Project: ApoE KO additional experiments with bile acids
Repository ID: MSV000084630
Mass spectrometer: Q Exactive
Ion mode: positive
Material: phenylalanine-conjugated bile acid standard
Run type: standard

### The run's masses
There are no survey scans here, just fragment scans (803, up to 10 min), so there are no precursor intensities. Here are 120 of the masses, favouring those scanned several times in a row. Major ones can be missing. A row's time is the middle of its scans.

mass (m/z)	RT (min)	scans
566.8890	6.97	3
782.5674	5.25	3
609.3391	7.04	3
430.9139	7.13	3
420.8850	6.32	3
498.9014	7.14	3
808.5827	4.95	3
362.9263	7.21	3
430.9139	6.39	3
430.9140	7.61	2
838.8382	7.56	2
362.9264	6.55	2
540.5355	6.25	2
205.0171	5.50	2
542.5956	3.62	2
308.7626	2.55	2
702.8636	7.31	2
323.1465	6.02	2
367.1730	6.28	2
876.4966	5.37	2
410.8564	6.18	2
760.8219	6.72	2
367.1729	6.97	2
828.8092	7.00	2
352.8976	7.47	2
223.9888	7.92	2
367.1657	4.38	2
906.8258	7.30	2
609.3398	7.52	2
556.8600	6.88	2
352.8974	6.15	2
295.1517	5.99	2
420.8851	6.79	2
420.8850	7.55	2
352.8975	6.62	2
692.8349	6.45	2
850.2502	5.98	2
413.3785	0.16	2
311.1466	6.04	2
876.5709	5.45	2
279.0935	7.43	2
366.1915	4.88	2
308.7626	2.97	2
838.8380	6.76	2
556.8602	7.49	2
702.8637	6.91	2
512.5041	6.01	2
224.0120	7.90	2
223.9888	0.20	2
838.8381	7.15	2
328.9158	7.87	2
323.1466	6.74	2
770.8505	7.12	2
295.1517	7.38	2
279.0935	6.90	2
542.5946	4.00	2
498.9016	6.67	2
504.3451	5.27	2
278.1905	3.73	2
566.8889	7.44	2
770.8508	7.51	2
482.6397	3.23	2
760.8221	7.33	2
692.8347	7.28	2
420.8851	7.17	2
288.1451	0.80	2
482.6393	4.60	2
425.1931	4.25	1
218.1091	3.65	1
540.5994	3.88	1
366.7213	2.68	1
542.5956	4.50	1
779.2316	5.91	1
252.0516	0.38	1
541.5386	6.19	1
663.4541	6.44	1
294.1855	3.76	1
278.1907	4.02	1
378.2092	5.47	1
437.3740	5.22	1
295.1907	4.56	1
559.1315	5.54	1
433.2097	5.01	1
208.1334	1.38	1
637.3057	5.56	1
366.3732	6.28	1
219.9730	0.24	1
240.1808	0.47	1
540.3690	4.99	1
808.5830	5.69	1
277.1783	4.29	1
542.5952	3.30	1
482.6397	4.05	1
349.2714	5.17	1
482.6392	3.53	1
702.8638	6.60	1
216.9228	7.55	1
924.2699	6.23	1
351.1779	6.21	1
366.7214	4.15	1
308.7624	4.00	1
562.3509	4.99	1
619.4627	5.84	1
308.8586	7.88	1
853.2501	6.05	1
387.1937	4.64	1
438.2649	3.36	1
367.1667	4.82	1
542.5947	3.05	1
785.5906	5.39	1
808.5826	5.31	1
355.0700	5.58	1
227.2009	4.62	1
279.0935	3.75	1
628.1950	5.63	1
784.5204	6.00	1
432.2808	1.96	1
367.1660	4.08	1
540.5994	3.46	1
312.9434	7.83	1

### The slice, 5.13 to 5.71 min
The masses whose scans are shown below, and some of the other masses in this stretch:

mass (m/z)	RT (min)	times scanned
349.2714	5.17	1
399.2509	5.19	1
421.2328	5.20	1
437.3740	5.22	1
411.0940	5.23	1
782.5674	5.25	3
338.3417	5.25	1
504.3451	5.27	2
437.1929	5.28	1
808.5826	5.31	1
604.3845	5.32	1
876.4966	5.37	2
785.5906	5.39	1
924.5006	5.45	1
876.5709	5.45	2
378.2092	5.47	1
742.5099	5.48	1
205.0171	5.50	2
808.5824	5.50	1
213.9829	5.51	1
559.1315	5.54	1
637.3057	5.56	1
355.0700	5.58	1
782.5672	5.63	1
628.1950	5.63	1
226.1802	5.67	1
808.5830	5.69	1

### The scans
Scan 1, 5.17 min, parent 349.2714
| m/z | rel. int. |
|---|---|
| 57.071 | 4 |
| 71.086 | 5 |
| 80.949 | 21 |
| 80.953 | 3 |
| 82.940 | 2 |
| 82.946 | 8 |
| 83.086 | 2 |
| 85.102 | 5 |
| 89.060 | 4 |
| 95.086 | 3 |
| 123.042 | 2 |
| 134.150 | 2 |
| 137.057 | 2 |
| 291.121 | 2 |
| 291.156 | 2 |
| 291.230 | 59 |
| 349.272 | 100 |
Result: Tentative composition C20H38NaO3+.
Peak formulas, by exact mass:
- 57.071: C4H9+
- 71.086: C5H11+
- 83.086: C6H11+
- 85.102: C6H13+
- 95.086: C7H11+
- 137.057: C6H10NaO2+
- 291.230: C17H32NaO2+ (loss of C3H6O)
- 349.272: precursor

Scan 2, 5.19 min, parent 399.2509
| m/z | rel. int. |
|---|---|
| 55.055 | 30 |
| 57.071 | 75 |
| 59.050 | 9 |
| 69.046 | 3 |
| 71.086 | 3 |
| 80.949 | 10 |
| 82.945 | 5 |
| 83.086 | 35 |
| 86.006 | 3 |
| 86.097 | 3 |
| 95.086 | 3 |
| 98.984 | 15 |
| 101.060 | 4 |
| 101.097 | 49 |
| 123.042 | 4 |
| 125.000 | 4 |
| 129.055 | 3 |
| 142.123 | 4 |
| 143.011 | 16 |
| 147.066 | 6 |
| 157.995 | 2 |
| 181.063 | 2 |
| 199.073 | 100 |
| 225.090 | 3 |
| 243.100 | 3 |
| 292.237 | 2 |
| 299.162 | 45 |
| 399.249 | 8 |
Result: [M+H]+ of C18H39O7P: Tri(butoxyethyl)phosphate, CCCCOCCOP(=O)(OCCOCCCC)OCCOCCCC. Likely class: Organic phosphoric acids and derivatives.
Structure candidates for C18H39O7P [M+H]+, most likely first:
- 96% Tri(butoxyethyl)phosphate, CCCCOCCOP(=O)(OCCOCCCC)OCCOCCCC
- 4% something else
Peak formulas, by exact mass:
- 55.055: C4H7+
- 57.071: C4H9+ (*CCCC)
- 59.050: C3H7O+
- 83.086: C6H11+
- 98.984: H4O4P+
- 101.060: C5H9O2+
- 101.097: C6H13O+ (*CCOCCCC)
- 143.011: C2H8O5P+
- 147.066: C6H11O4+
- 199.073: C6H16O5P+
- 299.162: C12H28O6P+ (*OP(=O)(OCCOCCCC)OCCOCCCC)
- 399.249: precursor

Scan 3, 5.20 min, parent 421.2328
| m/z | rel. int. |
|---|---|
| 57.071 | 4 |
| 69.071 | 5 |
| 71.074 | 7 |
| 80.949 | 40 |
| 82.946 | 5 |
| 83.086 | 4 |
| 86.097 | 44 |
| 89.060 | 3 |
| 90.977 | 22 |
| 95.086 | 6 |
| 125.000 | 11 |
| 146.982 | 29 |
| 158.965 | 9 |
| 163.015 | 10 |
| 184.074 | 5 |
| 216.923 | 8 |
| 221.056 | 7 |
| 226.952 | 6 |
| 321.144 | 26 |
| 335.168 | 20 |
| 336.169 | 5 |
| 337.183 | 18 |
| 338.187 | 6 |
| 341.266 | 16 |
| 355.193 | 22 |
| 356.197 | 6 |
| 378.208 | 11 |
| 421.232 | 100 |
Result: Appears at about the same time as scan 2, and together they fit one molecule, C18H39O7P, as [M+H]+ there and [M+Na]+ here. Without that clue: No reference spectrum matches. No formula scored well. Losses from the precursor: HPO3 to 341.266. Low-mass fragments fit 89.060 C4H9O2+, 86.097 C5H12N+, 83.086 C6H11+.

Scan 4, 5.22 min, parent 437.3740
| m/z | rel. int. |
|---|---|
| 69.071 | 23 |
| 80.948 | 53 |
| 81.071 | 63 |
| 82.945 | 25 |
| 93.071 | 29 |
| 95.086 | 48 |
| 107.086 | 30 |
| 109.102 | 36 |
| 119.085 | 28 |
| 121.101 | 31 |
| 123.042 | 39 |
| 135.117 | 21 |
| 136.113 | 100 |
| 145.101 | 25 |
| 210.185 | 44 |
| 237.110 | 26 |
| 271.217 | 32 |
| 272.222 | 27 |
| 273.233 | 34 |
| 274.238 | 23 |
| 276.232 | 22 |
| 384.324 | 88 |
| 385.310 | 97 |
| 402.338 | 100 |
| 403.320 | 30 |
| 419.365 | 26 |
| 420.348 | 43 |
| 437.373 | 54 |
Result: The ion is C26H49N2O3+.
Peak formulas, by exact mass:
- 69.071: C5H9+
- 81.071: C6H9+
- 93.071: C7H9+
- 95.086: C7H11+
- 107.086: C8H11+
- 109.102: C8H13+
- 119.085: C9H11+
- 121.101: C9H13+
- 135.117: C10H15+
- 136.113: C9H14N+
- 145.101: C11H13+
- 210.185: C13H24NO+
- 272.222: C15H30NO3+
- 274.238: C15H32NO3+
- 402.338: C26H44NO2+ (loss of H2O + NH3)
- 419.365: C26H47N2O2+ (loss of H2O)
- 420.348: C26H46NO3+ (loss of NH3)
- 437.373: precursor

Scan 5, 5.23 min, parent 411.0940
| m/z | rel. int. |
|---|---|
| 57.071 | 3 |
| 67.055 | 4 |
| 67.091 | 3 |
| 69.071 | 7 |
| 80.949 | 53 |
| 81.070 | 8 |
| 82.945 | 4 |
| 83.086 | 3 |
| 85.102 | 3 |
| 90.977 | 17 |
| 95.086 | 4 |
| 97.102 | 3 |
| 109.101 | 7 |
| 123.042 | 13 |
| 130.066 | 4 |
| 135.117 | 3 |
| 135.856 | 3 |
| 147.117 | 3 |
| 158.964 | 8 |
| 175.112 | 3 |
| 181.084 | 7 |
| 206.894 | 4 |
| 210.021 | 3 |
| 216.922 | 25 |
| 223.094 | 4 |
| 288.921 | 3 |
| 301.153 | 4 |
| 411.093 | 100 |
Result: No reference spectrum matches. No formula scored well. Low-mass fragments fit 135.117 C10H15+, 130.066 C9H8N+, 109.101 C8H13+, 97.102 C7H13+, 95.086 C7H11+, 85.102 C6H13+, 83.086 C6H11+, 81.070 C6H9+, 69.071 C5H9+, 57.071 C4H9+.

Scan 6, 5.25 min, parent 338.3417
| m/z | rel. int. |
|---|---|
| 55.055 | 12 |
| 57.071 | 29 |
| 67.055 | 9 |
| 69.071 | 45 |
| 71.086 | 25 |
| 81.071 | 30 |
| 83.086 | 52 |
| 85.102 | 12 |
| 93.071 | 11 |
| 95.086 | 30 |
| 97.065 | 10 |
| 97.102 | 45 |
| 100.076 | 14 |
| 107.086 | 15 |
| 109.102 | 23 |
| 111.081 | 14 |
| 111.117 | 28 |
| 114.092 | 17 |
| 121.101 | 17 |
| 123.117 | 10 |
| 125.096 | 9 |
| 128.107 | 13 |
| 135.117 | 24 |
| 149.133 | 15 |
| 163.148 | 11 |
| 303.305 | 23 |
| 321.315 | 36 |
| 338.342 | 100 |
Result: Ion C22H44NO+, likely [M+H]+ of C22H43NO; structure open. Likely class: Fatty Acyls.
Peak formulas, by exact mass:
- 55.055: C4H7+
- 57.071: C4H9+
- 67.055: C5H7+
- 69.071: C5H9+
- 71.086: C5H11+
- 81.071: C6H9+
- 83.086: C6H11+
- 85.102: C6H13+
- 93.071: C7H9+
- 95.086: C7H11+
- 97.065: C6H9O+
- 97.102: C7H13+
- 100.076: C5H10NO+
- 107.086: C8H11+
- 109.102: C8H13+
- 111.081: C7H11O+
- 111.117: C8H15+
- 114.092: C6H12NO+
- 121.101: C9H13+
- 123.117: C9H15+
- 125.096: C8H13O+
- 128.107: C7H14NO+
- 135.117: C10H15+
- 149.133: C11H17+
- 163.148: C12H19+
- 303.305: C22H39+ (loss of H2O + NH3)
- 321.315: C22H41O+ (loss of NH3)
- 338.342: precursor

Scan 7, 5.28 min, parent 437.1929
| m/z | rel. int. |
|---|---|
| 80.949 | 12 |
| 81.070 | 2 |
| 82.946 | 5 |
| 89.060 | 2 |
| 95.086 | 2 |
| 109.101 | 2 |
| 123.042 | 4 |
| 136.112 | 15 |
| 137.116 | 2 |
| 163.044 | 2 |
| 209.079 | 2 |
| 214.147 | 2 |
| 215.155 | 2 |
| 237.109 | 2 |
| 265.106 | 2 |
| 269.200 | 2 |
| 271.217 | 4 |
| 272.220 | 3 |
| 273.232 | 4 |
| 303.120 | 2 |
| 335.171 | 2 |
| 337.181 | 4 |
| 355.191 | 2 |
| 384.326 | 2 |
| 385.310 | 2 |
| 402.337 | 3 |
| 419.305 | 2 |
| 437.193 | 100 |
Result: Tentative composition C24H30NaO6+. The call may need more than this one scan.

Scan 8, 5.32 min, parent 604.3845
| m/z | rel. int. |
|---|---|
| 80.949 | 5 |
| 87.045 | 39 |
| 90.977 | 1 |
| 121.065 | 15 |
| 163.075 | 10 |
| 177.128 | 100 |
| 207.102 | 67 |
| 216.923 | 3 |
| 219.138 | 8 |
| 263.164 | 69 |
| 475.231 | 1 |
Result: Likely Cc1cc(CCC(=O)OCCOCCOCCOC(=O)CCc2cc(C)c(O)c(C(C)(C)C)c2)cc(C(C)(C)C)c1O (C34H50O8, [M+NH4]+). Likely class: Benzene and substituted derivatives.
Structure candidates for C34H50O8 [M+NH4]+, most likely first:
- 85% Cc1cc(CCC(=O)OCCOCCOCCOC(=O)CCc2cc(C)c(O)c(C(C)(C)C)c2)cc(C(C)(C)C)c1O
- 15% something else
Peak formulas, by exact mass:
- 87.045: C4H7O2+
- 121.065: C8H9O+
- 163.075: C10H11O2+
- 177.128: C12H17O+ (*Cc1cc(C)c(O)c(C(C)(C)C)c1)
- 207.102: C12H15O3+
- 219.138: C14H19O2+ (*C(=O)CCc1cc(C)c(O)c(C(C)(C)C)c1)
- 263.164: C16H23O3+ (*CCOC(=O)CCc1cc(C)c(O)c(C(C)(C)C)c1)

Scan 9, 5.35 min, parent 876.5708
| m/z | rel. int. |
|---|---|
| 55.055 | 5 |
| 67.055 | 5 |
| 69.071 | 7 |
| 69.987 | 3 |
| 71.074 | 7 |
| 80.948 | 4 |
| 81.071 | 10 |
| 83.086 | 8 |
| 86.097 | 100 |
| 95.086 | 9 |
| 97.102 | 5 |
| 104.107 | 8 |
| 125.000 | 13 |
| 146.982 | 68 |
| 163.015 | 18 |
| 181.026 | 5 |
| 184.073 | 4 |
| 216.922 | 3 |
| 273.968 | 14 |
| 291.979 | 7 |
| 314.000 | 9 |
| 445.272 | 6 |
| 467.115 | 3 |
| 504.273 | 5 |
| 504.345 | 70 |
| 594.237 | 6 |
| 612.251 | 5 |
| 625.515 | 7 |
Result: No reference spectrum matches. No formula scored well. Low-mass fragments fit 104.107 C5H14NO+, 95.086 C7H11+, 86.097 C5H12N+, 83.086 C6H11+, 81.071 C6H9+, 69.071 C5H9+.

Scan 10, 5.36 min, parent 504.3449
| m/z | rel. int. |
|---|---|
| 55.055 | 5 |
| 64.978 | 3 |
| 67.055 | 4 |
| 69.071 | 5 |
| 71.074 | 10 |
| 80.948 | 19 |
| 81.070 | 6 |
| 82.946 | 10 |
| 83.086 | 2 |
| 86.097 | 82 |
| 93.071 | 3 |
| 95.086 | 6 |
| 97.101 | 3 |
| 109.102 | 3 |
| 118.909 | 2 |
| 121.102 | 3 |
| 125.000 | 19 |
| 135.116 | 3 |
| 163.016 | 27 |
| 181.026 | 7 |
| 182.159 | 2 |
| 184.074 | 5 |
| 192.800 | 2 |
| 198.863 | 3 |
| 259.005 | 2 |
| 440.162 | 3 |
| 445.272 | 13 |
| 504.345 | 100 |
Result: Tentative composition C26H51NO6P+. Likely class: Glycerophospholipids.
Peak formulas, by exact mass:
- 55.055: C4H7+
- 67.055: C5H7+
- 69.071: C5H9+
- 81.070: C6H9+
- 86.097: C5H12N+
- 95.086: C7H11+
- 125.000: C2H6O4P+
- 163.016: C5H8O4P+
- 181.026: C5H10O5P+
- 184.074: C5H15NO4P+
- 445.272: C23H42O6P+ (loss of C3H9N)
- 504.345: precursor

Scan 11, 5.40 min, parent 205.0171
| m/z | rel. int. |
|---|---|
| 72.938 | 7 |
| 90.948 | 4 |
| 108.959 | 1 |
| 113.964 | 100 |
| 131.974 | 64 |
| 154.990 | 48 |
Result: Reads as inorganic or metal-containing ion.

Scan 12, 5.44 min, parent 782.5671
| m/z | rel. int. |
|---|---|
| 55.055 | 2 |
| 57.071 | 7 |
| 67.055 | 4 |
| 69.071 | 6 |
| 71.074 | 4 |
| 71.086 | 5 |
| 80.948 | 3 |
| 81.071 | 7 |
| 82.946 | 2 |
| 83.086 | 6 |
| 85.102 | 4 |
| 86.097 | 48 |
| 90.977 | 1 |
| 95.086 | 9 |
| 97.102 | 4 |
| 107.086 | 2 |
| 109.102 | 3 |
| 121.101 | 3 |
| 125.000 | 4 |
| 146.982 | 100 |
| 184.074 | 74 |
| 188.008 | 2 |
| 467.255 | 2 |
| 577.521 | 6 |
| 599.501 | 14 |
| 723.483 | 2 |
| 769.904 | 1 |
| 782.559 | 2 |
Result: Ion C42H82NNaO8P+, likely [M+Na]+ of C42H82NO8P; structure open. Likely class: Glycerophospholipids.
Peak formulas, by exact mass:
- 57.071: C4H9+
- 69.071: C5H9+
- 71.086: C5H11+
- 81.071: C6H9+
- 83.086: C6H11+
- 86.097: C5H12N+
- 95.086: C7H11+
- 146.982: C2H5NaO4P+
- 577.521: C37H69O4+
- 599.501: C37H68NaO4+

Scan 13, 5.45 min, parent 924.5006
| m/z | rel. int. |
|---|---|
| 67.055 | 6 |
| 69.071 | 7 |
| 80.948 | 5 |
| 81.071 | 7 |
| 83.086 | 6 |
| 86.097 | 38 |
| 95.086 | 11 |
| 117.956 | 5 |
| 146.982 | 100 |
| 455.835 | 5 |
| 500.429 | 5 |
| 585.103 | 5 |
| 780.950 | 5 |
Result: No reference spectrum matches. No formula scored well. Low-mass fragments fit 95.086 C7H11+, 86.097 C5H12N+, 83.086 C6H11+, 81.071 C6H9+.

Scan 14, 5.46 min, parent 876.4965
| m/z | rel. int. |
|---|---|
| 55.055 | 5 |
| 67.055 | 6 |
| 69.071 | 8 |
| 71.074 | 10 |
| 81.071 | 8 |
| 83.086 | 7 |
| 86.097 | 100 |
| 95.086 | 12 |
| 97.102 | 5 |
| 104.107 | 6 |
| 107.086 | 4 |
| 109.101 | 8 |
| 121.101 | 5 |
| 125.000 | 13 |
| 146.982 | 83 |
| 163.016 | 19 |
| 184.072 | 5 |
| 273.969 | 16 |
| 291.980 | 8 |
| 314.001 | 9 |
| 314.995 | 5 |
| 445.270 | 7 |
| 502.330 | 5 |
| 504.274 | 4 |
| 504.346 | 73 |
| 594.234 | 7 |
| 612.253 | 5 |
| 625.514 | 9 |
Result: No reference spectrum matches. No formula scored well. Low-mass fragments fit 109.101 C8H13+, 104.107 C5H14NO+, 97.102 C7H13+, 95.086 C7H11+, 86.097 C5H12N+, 83.086 C6H11+, 81.071 C6H9+, 69.071 C5H9+, 67.055 C5H7+.

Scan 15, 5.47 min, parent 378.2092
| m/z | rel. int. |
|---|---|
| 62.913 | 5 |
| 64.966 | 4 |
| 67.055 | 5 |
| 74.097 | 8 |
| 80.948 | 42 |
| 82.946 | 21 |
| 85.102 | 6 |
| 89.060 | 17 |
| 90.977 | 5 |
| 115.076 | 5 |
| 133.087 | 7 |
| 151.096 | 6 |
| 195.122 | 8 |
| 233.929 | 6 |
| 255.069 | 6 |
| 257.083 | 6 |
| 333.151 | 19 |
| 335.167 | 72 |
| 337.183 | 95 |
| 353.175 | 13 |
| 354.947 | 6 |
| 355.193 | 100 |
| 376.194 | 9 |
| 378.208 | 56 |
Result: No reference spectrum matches. No formula scored well. Losses from the precursor: C2H7N to 333.151. Low-mass fragments fit 133.087 C6H13O3+, 115.076 C6H11O2+, 89.060 C4H9O2+, 85.102 C6H13+, 74.097 C4H12N+, 67.055 C5H7+.

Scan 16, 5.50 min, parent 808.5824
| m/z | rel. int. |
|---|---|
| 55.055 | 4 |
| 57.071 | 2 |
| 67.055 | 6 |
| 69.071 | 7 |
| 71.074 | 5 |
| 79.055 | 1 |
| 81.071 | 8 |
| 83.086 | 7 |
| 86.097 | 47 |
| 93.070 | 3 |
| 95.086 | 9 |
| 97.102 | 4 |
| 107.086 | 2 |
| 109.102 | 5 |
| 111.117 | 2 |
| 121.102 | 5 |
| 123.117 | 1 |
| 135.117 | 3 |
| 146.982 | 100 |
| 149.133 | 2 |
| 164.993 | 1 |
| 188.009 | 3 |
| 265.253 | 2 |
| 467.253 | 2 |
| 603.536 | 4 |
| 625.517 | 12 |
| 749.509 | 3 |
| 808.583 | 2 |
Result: Ion C44H84NNaO8P+, likely [M+Na]+ of C44H84NO8P; structure open. Likely class: Glycerophospholipids.
Peak formulas, by exact mass:
- 67.055: C5H7+
- 69.071: C5H9+
- 81.071: C6H9+
- 83.086: C6H11+
- 86.097: C5H12N+
- 95.086: C7H11+
- 97.102: C7H13+
- 109.102: C8H13+
- 121.102: C9H13+
- 146.982: C2H5NaO4P+
- 808.583: precursor

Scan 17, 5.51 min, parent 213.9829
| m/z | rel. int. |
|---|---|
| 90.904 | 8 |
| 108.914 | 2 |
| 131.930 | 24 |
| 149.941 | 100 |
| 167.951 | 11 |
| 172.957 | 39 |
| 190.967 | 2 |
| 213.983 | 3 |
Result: Reads as inorganic or metal-containing ion.

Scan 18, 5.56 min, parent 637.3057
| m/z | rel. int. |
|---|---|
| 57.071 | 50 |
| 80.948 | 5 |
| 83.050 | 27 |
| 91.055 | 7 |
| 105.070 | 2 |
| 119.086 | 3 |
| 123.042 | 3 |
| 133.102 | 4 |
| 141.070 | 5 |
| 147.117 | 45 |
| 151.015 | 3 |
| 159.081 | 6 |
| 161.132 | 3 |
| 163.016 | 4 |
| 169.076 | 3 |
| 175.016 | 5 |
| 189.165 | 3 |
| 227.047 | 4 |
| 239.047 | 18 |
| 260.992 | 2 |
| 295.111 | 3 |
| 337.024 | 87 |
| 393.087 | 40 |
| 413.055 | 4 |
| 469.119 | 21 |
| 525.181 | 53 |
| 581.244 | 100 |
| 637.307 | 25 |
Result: Tentative composition C33H51O8P2+.
Structure candidates for C33H50O8P2 [M+H]+, most likely first:
- 49% CC(C)(C)c1ccc(OP2(=O)OCC3(CO2)COP(=O)(Oc2ccc(C(C)(C)C)cc2C(C)(C)C)OC3)c(C(C)(C)C)c1
- 51% something else
Peak formulas, by exact mass:
- 57.071: C4H9+
- 83.050: C5H7O+
- 91.055: C7H7+
- 141.070: C11H9+
- 147.117: C11H15+
- 159.081: C11H11O+
- 163.016: C5H8O4P+
- 175.016: C6H8O4P+
- 227.047: C10H12O4P+
- 239.047: C11H12O4P+
- 337.024: C11H15O8P2+
- 393.087: C15H23O8P2+
- 469.119: C21H27O8P2+
- 525.181: C25H35O8P2+
- 581.244: C29H43O8P2+ (loss of C4H8)
- 637.307: precursor

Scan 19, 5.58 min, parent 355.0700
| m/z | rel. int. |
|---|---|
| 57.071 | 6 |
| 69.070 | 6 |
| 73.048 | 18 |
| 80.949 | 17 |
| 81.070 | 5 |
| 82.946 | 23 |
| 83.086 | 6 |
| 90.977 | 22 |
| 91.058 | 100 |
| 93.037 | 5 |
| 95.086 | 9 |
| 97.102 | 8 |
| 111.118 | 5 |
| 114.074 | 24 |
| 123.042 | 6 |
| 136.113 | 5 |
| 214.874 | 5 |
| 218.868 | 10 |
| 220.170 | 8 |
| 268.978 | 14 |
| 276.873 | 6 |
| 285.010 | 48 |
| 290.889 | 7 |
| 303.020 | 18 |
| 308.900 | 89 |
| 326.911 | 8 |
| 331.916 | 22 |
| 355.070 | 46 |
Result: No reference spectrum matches. No formula scored well. Low-mass fragments fit 136.113 C9H14N+, 97.102 C7H13+, 95.086 C7H11+, 83.086 C6H11+, 81.070 C6H9+, 69.070 C5H9+.

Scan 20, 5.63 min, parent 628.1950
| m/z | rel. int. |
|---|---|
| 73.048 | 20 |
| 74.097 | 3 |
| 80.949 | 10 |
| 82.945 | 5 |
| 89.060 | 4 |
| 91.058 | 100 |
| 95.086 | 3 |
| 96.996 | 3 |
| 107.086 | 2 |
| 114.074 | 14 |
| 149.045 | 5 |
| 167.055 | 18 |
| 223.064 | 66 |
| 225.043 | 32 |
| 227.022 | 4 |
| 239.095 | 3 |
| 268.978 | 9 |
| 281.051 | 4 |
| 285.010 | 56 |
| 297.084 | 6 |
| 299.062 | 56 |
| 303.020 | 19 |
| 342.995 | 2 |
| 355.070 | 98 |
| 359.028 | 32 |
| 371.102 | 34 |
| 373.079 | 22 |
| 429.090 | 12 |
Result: Reads as siloxane background ion.

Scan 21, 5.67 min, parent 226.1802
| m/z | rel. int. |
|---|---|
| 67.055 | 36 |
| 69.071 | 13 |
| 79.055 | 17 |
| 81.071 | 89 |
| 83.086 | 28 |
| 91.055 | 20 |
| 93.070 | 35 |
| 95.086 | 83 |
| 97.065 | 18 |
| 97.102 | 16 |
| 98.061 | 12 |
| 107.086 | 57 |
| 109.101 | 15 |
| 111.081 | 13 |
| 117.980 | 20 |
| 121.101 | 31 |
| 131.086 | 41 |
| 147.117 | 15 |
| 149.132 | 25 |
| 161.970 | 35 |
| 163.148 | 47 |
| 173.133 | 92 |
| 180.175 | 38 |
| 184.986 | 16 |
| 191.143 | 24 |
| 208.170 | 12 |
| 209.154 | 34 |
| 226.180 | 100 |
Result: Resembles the [M+H-H2O]+ spectrum of Brassylic acid (O=C(O)CCCCCCCCCCCC(=O)O, m/z 227.1642); the precursor differs by +HN -O. That gives C13H24NO2+. The scaffold is a hypothesis.
Peak formulas, by exact mass:
- 79.055: C6H7+
- 81.071: C6H9+
- 83.086: C6H11+
- 91.055: C7H7+
- 93.070: C7H9+
- 95.086: C7H11+
- 97.065: C6H9O+
- 97.102: C7H13+
- 107.086: C8H11+
- 109.101: C8H13+
- 111.081: C7H11O+
- 121.101: C9H13+
- 131.086: C10H11+
- 147.117: C11H15+
- 149.132: C11H17+ (loss of C2H7NO2)
- 163.148: C12H19+ (loss of CH5NO2)
- 173.133: C13H17+ (loss of 2 H2O + NH3)
- 180.175: C12H22N+ (loss of CH2O2)
- 191.143: C13H19O+ (loss of H2O + NH3)
- 208.170: C13H22NO+ (loss of H2O)
- 209.154: C13H21O2+ (loss of NH3)
- 226.180: precursor

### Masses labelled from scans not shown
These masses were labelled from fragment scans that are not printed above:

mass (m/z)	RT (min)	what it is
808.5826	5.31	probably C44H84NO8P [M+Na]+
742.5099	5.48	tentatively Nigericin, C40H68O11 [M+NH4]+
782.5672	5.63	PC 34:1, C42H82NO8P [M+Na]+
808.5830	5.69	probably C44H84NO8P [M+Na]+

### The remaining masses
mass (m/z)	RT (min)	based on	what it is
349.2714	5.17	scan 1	tentatively C20H38NaO3+
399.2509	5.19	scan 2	Tri(butoxyethyl)phosphate, C18H39O7P [M+H]+, usually a lab contaminant
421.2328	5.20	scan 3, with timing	probably [M+Na]+ of the molecule that gives 399.2509 (Tri(butoxyethyl)phosphate), usually a lab contaminant
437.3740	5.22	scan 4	C26H49N2O3+
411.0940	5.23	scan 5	not assigned
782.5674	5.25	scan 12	probably C42H82NO8P [M+Na]+
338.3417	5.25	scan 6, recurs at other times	probably C22H43NO [M+H]+ (perhaps background, or a peak's tail)
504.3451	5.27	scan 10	tentatively C26H51NO6P+
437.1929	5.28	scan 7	tentatively C24H30NaO6+
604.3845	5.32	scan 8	likely Cc1cc(CCC(=O)OCCOCCOCCOC(=O)CCc2cc(C)c(O)c(C(C)(C)C)c2)cc(C(C)(C)C)c1O, C34H50O8 [M+NH4]+, usually a lab contaminant
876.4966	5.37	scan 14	not assigned
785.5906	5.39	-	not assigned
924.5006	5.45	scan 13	not assigned
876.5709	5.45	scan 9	not assigned
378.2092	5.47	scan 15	not assigned
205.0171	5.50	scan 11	probably an inorganic or metal-containing ion
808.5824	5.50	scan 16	probably C44H84NO8P [M+Na]+
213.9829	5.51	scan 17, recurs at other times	probably an inorganic or metal-containing ion (perhaps background, or a peak's tail)
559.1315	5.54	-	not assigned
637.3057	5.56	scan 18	tentatively C33H51O8P2+
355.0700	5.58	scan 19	not assigned
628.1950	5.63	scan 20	probably a siloxane background ion
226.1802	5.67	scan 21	C13H24NO2+

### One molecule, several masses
- At 5.19 min, 2 masses probably come from one molecule, Tri(butoxyethyl)phosphate (C18H39O7P), usually a lab contaminant: 399.2509 [M+H]+ and 421.2328 [M+Na]+.